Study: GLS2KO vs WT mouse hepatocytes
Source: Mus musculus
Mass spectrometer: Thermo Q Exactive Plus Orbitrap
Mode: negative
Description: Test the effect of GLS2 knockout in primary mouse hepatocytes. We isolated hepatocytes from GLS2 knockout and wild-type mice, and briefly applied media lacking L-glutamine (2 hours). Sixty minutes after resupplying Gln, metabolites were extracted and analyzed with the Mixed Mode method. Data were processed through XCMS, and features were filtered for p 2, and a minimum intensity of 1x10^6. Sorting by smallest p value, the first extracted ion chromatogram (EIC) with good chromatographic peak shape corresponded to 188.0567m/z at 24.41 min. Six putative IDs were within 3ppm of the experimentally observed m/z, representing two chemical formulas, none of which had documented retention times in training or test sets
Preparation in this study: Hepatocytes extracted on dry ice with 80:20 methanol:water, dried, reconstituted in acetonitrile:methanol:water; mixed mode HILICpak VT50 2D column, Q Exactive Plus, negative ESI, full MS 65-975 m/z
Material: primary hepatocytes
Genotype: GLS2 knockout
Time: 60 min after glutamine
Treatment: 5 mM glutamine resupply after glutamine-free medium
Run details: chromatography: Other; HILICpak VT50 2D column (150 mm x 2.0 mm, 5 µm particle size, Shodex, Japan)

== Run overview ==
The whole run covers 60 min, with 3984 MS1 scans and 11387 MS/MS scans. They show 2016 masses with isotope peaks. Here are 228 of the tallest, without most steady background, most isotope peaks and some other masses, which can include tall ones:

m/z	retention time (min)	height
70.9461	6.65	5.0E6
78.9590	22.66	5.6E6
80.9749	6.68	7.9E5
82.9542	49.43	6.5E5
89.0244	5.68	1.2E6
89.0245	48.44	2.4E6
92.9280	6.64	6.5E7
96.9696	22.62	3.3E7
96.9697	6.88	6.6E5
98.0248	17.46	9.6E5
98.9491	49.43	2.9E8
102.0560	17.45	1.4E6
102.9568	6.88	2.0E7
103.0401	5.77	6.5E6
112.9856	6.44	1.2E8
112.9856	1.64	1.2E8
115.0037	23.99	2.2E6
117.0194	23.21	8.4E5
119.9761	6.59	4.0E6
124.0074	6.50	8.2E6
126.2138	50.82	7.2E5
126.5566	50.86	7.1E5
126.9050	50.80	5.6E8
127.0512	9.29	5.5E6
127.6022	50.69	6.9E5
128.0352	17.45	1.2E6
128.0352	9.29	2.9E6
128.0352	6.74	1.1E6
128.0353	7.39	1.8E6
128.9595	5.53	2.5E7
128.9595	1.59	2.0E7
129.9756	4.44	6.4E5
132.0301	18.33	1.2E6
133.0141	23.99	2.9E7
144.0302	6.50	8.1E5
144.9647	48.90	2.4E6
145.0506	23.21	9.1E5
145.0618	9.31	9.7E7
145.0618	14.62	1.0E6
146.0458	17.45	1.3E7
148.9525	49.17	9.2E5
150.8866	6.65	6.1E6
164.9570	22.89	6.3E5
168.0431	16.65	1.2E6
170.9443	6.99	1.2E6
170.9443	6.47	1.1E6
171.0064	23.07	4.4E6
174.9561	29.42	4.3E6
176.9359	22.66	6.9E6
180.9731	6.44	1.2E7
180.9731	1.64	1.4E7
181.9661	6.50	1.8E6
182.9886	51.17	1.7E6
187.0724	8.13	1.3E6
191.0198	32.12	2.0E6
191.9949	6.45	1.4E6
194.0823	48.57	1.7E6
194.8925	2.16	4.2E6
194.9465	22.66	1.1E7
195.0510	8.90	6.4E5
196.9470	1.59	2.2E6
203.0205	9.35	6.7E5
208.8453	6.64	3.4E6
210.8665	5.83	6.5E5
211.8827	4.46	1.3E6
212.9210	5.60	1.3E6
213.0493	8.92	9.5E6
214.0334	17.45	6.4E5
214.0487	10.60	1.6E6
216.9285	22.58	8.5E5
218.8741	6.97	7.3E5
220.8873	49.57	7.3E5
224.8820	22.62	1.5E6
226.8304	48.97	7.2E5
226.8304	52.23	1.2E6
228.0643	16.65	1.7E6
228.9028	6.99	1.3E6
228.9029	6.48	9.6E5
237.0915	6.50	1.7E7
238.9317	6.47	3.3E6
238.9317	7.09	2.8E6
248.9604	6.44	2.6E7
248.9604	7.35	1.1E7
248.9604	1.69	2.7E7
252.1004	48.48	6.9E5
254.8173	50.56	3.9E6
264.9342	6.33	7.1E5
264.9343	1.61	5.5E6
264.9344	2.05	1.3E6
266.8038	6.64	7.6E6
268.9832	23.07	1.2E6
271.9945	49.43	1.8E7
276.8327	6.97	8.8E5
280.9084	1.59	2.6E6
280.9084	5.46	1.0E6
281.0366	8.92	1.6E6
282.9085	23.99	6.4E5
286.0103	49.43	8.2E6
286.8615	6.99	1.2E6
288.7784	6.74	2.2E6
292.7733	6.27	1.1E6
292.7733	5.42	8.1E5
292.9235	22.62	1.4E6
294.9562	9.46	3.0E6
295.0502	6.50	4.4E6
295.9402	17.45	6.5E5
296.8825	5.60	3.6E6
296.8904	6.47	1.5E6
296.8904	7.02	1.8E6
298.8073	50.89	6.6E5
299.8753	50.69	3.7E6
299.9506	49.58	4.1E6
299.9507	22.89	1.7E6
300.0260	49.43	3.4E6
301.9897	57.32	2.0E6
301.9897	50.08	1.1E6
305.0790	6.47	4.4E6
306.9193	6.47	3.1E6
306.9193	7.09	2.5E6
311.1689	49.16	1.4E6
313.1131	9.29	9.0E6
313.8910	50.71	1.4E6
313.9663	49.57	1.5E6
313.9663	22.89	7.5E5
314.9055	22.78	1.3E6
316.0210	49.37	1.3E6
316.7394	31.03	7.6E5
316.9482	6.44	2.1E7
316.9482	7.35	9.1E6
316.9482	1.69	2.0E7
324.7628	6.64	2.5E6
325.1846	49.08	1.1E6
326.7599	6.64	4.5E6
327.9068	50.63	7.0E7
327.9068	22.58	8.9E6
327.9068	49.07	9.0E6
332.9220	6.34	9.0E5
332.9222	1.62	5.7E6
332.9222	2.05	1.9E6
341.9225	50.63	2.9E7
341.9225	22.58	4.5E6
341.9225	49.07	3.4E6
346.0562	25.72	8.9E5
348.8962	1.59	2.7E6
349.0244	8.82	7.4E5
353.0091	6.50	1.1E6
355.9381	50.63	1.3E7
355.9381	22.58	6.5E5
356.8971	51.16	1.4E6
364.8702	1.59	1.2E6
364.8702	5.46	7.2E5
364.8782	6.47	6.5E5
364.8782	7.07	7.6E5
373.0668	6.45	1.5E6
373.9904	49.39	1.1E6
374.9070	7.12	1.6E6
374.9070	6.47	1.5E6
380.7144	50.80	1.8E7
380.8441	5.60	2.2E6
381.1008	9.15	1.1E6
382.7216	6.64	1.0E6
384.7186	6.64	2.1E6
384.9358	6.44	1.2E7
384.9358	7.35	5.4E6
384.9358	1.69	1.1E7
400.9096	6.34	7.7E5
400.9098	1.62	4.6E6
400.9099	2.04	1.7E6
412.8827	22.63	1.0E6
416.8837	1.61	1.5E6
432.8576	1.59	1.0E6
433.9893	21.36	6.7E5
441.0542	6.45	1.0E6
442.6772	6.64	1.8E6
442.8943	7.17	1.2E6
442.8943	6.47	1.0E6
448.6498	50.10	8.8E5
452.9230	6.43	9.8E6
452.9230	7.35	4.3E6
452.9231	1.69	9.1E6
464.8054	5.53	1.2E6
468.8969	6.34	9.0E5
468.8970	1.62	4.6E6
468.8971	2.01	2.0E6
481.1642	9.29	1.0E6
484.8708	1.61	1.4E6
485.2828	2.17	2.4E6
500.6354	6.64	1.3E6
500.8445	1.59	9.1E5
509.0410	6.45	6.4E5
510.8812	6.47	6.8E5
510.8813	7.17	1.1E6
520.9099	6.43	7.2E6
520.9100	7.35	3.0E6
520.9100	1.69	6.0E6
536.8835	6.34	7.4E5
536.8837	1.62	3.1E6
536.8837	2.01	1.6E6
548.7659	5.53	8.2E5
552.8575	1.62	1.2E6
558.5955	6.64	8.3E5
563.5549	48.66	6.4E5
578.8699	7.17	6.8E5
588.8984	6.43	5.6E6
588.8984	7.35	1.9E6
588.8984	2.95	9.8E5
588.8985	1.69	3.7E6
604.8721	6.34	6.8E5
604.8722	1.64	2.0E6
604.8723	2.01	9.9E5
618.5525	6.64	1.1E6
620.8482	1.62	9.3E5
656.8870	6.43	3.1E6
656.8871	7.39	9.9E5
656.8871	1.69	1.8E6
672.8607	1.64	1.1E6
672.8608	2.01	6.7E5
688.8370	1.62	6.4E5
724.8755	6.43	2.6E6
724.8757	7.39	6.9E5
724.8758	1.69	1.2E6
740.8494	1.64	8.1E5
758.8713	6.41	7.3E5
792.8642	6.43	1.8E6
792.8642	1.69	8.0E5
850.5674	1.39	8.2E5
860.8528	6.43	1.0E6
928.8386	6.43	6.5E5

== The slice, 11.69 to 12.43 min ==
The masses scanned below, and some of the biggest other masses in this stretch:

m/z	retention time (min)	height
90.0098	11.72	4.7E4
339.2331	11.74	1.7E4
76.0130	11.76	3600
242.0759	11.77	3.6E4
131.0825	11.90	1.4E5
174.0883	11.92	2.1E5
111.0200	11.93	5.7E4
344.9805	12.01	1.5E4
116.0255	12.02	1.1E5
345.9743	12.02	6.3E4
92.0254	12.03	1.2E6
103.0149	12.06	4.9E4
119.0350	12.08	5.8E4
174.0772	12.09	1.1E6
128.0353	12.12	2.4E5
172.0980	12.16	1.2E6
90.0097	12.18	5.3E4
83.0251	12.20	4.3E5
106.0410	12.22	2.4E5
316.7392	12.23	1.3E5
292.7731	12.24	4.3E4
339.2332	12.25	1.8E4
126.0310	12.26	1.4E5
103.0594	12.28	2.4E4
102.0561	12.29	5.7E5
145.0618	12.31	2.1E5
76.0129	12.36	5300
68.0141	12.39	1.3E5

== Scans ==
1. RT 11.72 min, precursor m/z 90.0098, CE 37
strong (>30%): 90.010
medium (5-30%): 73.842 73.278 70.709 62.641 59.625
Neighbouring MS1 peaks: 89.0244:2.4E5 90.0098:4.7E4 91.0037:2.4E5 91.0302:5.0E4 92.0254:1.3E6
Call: Composition C4N3-; not identified further. This ion alone may not settle the call.

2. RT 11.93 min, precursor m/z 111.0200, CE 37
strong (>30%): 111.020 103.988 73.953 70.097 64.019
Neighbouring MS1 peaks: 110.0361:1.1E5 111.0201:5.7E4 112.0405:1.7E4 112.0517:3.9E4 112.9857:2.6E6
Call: Composition C4H3N2O2-; not identified further.

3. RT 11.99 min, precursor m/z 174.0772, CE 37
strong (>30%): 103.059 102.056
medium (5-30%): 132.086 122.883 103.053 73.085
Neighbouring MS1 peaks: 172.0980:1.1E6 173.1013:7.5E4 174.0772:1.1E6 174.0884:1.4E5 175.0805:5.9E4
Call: C7H12NO4-; most likely C7H13NO4 as [M-H]-. No structure assigned. Much of the strong signal is not assigned to this ion.

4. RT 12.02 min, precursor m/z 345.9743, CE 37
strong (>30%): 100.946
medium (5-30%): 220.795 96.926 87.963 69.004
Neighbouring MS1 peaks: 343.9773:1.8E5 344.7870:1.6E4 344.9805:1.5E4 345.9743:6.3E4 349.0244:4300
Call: Likely inorganic or metal-containing ion. (p = 0.65)

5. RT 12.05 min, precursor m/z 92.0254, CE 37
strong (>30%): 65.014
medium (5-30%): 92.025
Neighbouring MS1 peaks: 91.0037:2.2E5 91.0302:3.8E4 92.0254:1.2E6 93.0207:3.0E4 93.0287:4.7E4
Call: C4H2N3-; most likely C4H3N3 as [M-H]-. No structure assigned. (p = 0.99). Likely class: Organonitrogen compounds.
Ranked candidates for C4H3N3 [M-H]-:
  2-(aminomethylidene)propanedinitrile, N#CC(C#N)=CN (47%)
  2-aminobut-2-enedinitrile, N#CC=C(N)C#N (5%)
  1H-pyrazole-4-carbonitrile, N#Cc1cn[nH]c1 (4%)
  not listed (44%)
Peaks:
  65.014 = C3HN2- (HCN lost)
  92.025 = C4H2N3- (precursor)

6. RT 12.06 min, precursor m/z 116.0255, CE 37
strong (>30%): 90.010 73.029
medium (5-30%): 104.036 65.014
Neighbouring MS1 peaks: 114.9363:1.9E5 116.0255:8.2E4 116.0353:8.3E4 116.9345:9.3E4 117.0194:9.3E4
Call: Best ion formula, uncertain: C6H2N3-. Much of the strong signal is not assigned to this ion. The spectrum may be mixed.

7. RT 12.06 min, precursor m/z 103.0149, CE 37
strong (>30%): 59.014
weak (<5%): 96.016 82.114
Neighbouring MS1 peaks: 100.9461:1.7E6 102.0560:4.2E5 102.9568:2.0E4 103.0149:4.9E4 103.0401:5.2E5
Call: C2H3N2O3-; most likely C2H4N2O3 as [M-H]-. No structure assigned. The spectrum may be mixed.

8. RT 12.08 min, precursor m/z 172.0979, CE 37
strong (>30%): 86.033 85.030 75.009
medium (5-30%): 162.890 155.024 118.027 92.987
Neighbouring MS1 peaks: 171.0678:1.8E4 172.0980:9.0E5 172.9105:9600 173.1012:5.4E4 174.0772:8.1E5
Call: C8H14NO3-; most likely C8H15NO3 as [M-H]-. No structure assigned. A better scan would help confirm this. (p = 0.92).
Ranked candidates for C8H15NO3 [M-H]-:
  CC(C)(C(=O)O)N1CCOCC1 (47%)
  not listed (53%)
Peaks:
  75.009 = C2H3O3- (C6H11N lost)
  85.030 = C4H5O2- (C4H9NO lost)

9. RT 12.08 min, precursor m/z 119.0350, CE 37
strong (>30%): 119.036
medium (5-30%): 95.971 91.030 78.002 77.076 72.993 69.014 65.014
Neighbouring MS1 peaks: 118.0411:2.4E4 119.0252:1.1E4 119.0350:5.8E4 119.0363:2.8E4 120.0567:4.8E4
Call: Composition C4H7O4-; not identified further.

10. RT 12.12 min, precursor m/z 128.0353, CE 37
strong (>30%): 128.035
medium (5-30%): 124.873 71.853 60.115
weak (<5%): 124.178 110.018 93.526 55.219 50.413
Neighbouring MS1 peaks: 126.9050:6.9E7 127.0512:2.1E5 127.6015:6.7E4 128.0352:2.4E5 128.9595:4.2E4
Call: Composition C5H6NO3-; not identified further. A better scan would help confirm this.

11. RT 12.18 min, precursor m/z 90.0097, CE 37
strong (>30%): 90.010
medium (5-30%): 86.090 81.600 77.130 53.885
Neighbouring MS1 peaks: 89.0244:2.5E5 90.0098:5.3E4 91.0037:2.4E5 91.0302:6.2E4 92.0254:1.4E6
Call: Best ion formula, uncertain: C4N3-. This ion alone may not settle the call.

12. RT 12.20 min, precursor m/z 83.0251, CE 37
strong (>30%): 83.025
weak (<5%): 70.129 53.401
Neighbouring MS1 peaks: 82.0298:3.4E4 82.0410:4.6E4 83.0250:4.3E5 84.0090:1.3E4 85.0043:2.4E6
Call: Best ion formula, uncertain: C3H3N2O-. A better scan would help confirm this.

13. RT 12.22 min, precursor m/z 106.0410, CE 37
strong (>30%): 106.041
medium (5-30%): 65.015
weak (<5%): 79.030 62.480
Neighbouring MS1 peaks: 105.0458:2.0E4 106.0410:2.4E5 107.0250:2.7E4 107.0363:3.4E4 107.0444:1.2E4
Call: Composition C5H4N3-; not identified further. (p = 1.00).
Peaks:
  65.015 = C3HN2- (C2H3N lost)
  79.030 = C4H3N2- (HCN lost)
  106.041 = C5H4N3- (precursor)

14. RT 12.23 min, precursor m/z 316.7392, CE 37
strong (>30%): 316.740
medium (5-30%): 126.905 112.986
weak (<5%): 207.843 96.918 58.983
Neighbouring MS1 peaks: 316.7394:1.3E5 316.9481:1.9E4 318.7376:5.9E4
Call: Likely inorganic or metal-containing ion. (p = 0.65)

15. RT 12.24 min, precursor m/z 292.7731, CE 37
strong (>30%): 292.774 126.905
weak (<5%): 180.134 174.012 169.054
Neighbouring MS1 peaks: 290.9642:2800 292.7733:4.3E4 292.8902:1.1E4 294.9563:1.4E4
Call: Likely inorganic or metal-containing ion. (p = 0.65)

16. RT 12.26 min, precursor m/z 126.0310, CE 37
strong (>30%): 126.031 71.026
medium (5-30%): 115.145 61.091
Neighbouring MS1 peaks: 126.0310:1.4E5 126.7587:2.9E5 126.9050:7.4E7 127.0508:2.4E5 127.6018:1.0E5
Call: C4H4N3O2-; most likely C4H5N3O2 as [M-H]-. No structure assigned. (p = 0.73) The spectrum may be mixed.
Ranked candidates for C4H5N3O2 [M-H]-:
  2,4-dihydro-1H-1,2,5-triazepine-3,7-dione, O=C1C=NCC(=O)NN1 (8%)
  5-Aminouracil, Nc1c[nH]c(=O)[nH]c1=O (4%)
  not listed (88%)
Peaks:
  71.026 = C2H3N2O- (C2HNO lost)
  126.031 = C4H4N3O2- (precursor)

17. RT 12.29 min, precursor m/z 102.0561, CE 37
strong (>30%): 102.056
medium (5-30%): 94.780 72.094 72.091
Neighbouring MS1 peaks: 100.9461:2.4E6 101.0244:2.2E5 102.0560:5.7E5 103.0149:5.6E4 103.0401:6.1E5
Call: Best ion formula, uncertain: C4H8NO2-.

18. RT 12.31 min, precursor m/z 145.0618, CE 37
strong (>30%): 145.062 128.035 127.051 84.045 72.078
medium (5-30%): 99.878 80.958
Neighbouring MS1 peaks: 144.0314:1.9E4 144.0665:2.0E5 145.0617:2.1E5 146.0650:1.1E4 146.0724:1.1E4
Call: Best ion formula, uncertain: C5H9N2O3-. The call may need more than this one scan. (p = 0.84).
Peaks:
  84.045 = C4H6NO- (CH3NO2 lost)
  127.051 = C5H7N2O2- (H2O lost)
  128.035 = C5H6NO3- (NH3 lost)
  145.062 = C5H9N2O3- (precursor)

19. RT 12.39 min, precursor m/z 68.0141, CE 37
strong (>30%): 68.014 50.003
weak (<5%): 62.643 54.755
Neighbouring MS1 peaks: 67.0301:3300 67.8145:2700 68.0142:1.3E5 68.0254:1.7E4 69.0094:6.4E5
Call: Best ion formula, uncertain: C3H2NO-. This ion alone may not settle the call. (p = 0.71).
Peaks:
  50.003 = C3N- (H2O lost)
  68.014 = C3H2NO- (precursor)

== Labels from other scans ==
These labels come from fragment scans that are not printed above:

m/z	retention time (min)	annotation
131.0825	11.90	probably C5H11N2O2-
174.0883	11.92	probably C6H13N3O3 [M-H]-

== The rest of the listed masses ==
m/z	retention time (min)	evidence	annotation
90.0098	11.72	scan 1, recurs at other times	probably C4N3- (perhaps background, or a peak's tail)
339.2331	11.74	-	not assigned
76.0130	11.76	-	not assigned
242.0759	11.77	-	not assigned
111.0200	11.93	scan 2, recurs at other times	probably C4H3N2O2- (perhaps background, or a peak's tail)
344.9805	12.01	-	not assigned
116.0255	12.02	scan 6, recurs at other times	tentatively C6H2N3- (the spectrum may be mixed) (perhaps background, or a peak's tail)
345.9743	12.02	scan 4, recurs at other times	probably an inorganic or metal-containing ion (perhaps background, or a peak's tail)
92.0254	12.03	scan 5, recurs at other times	probably C4H3N3 [M-H]- (perhaps background, or a peak's tail)
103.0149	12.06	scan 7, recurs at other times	probably C2H4N2O3 [M-H]- (the spectrum may be mixed) (perhaps background, or a peak's tail)
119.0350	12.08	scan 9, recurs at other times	probably C4H7O4- (perhaps background, or a peak's tail)
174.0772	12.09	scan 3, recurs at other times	probably C7H13NO4 [M-H]- (the spectrum may be mixed) (perhaps background, or a peak's tail)
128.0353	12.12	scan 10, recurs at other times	probably C5H6NO3- (perhaps background, or a peak's tail)
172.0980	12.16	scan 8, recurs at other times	probably C8H15NO3 [M-H]- (perhaps background, or a peak's tail)
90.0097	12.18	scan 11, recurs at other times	tentatively C4N3- (perhaps background, or a peak's tail)
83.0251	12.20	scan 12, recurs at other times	tentatively C3H3N2O- (perhaps background, or a peak's tail)
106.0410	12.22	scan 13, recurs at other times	C5H4N3- (perhaps background, or a peak's tail)
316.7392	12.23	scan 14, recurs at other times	probably an inorganic or metal-containing ion (perhaps background, or a peak's tail)
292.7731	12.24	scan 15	probably an inorganic or metal-containing ion
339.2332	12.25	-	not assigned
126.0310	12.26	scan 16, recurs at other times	probably C4H5N3O2 [M-H]- (the spectrum may be mixed) (perhaps background, or a peak's tail)
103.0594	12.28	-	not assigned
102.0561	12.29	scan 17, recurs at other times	tentatively C4H8NO2- (perhaps background, or a peak's tail)
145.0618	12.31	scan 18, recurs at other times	tentatively C5H9N2O3- (perhaps background, or a peak's tail)
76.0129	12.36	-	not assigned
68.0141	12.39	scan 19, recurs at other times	tentatively C3H2NO- (perhaps background, or a peak's tail)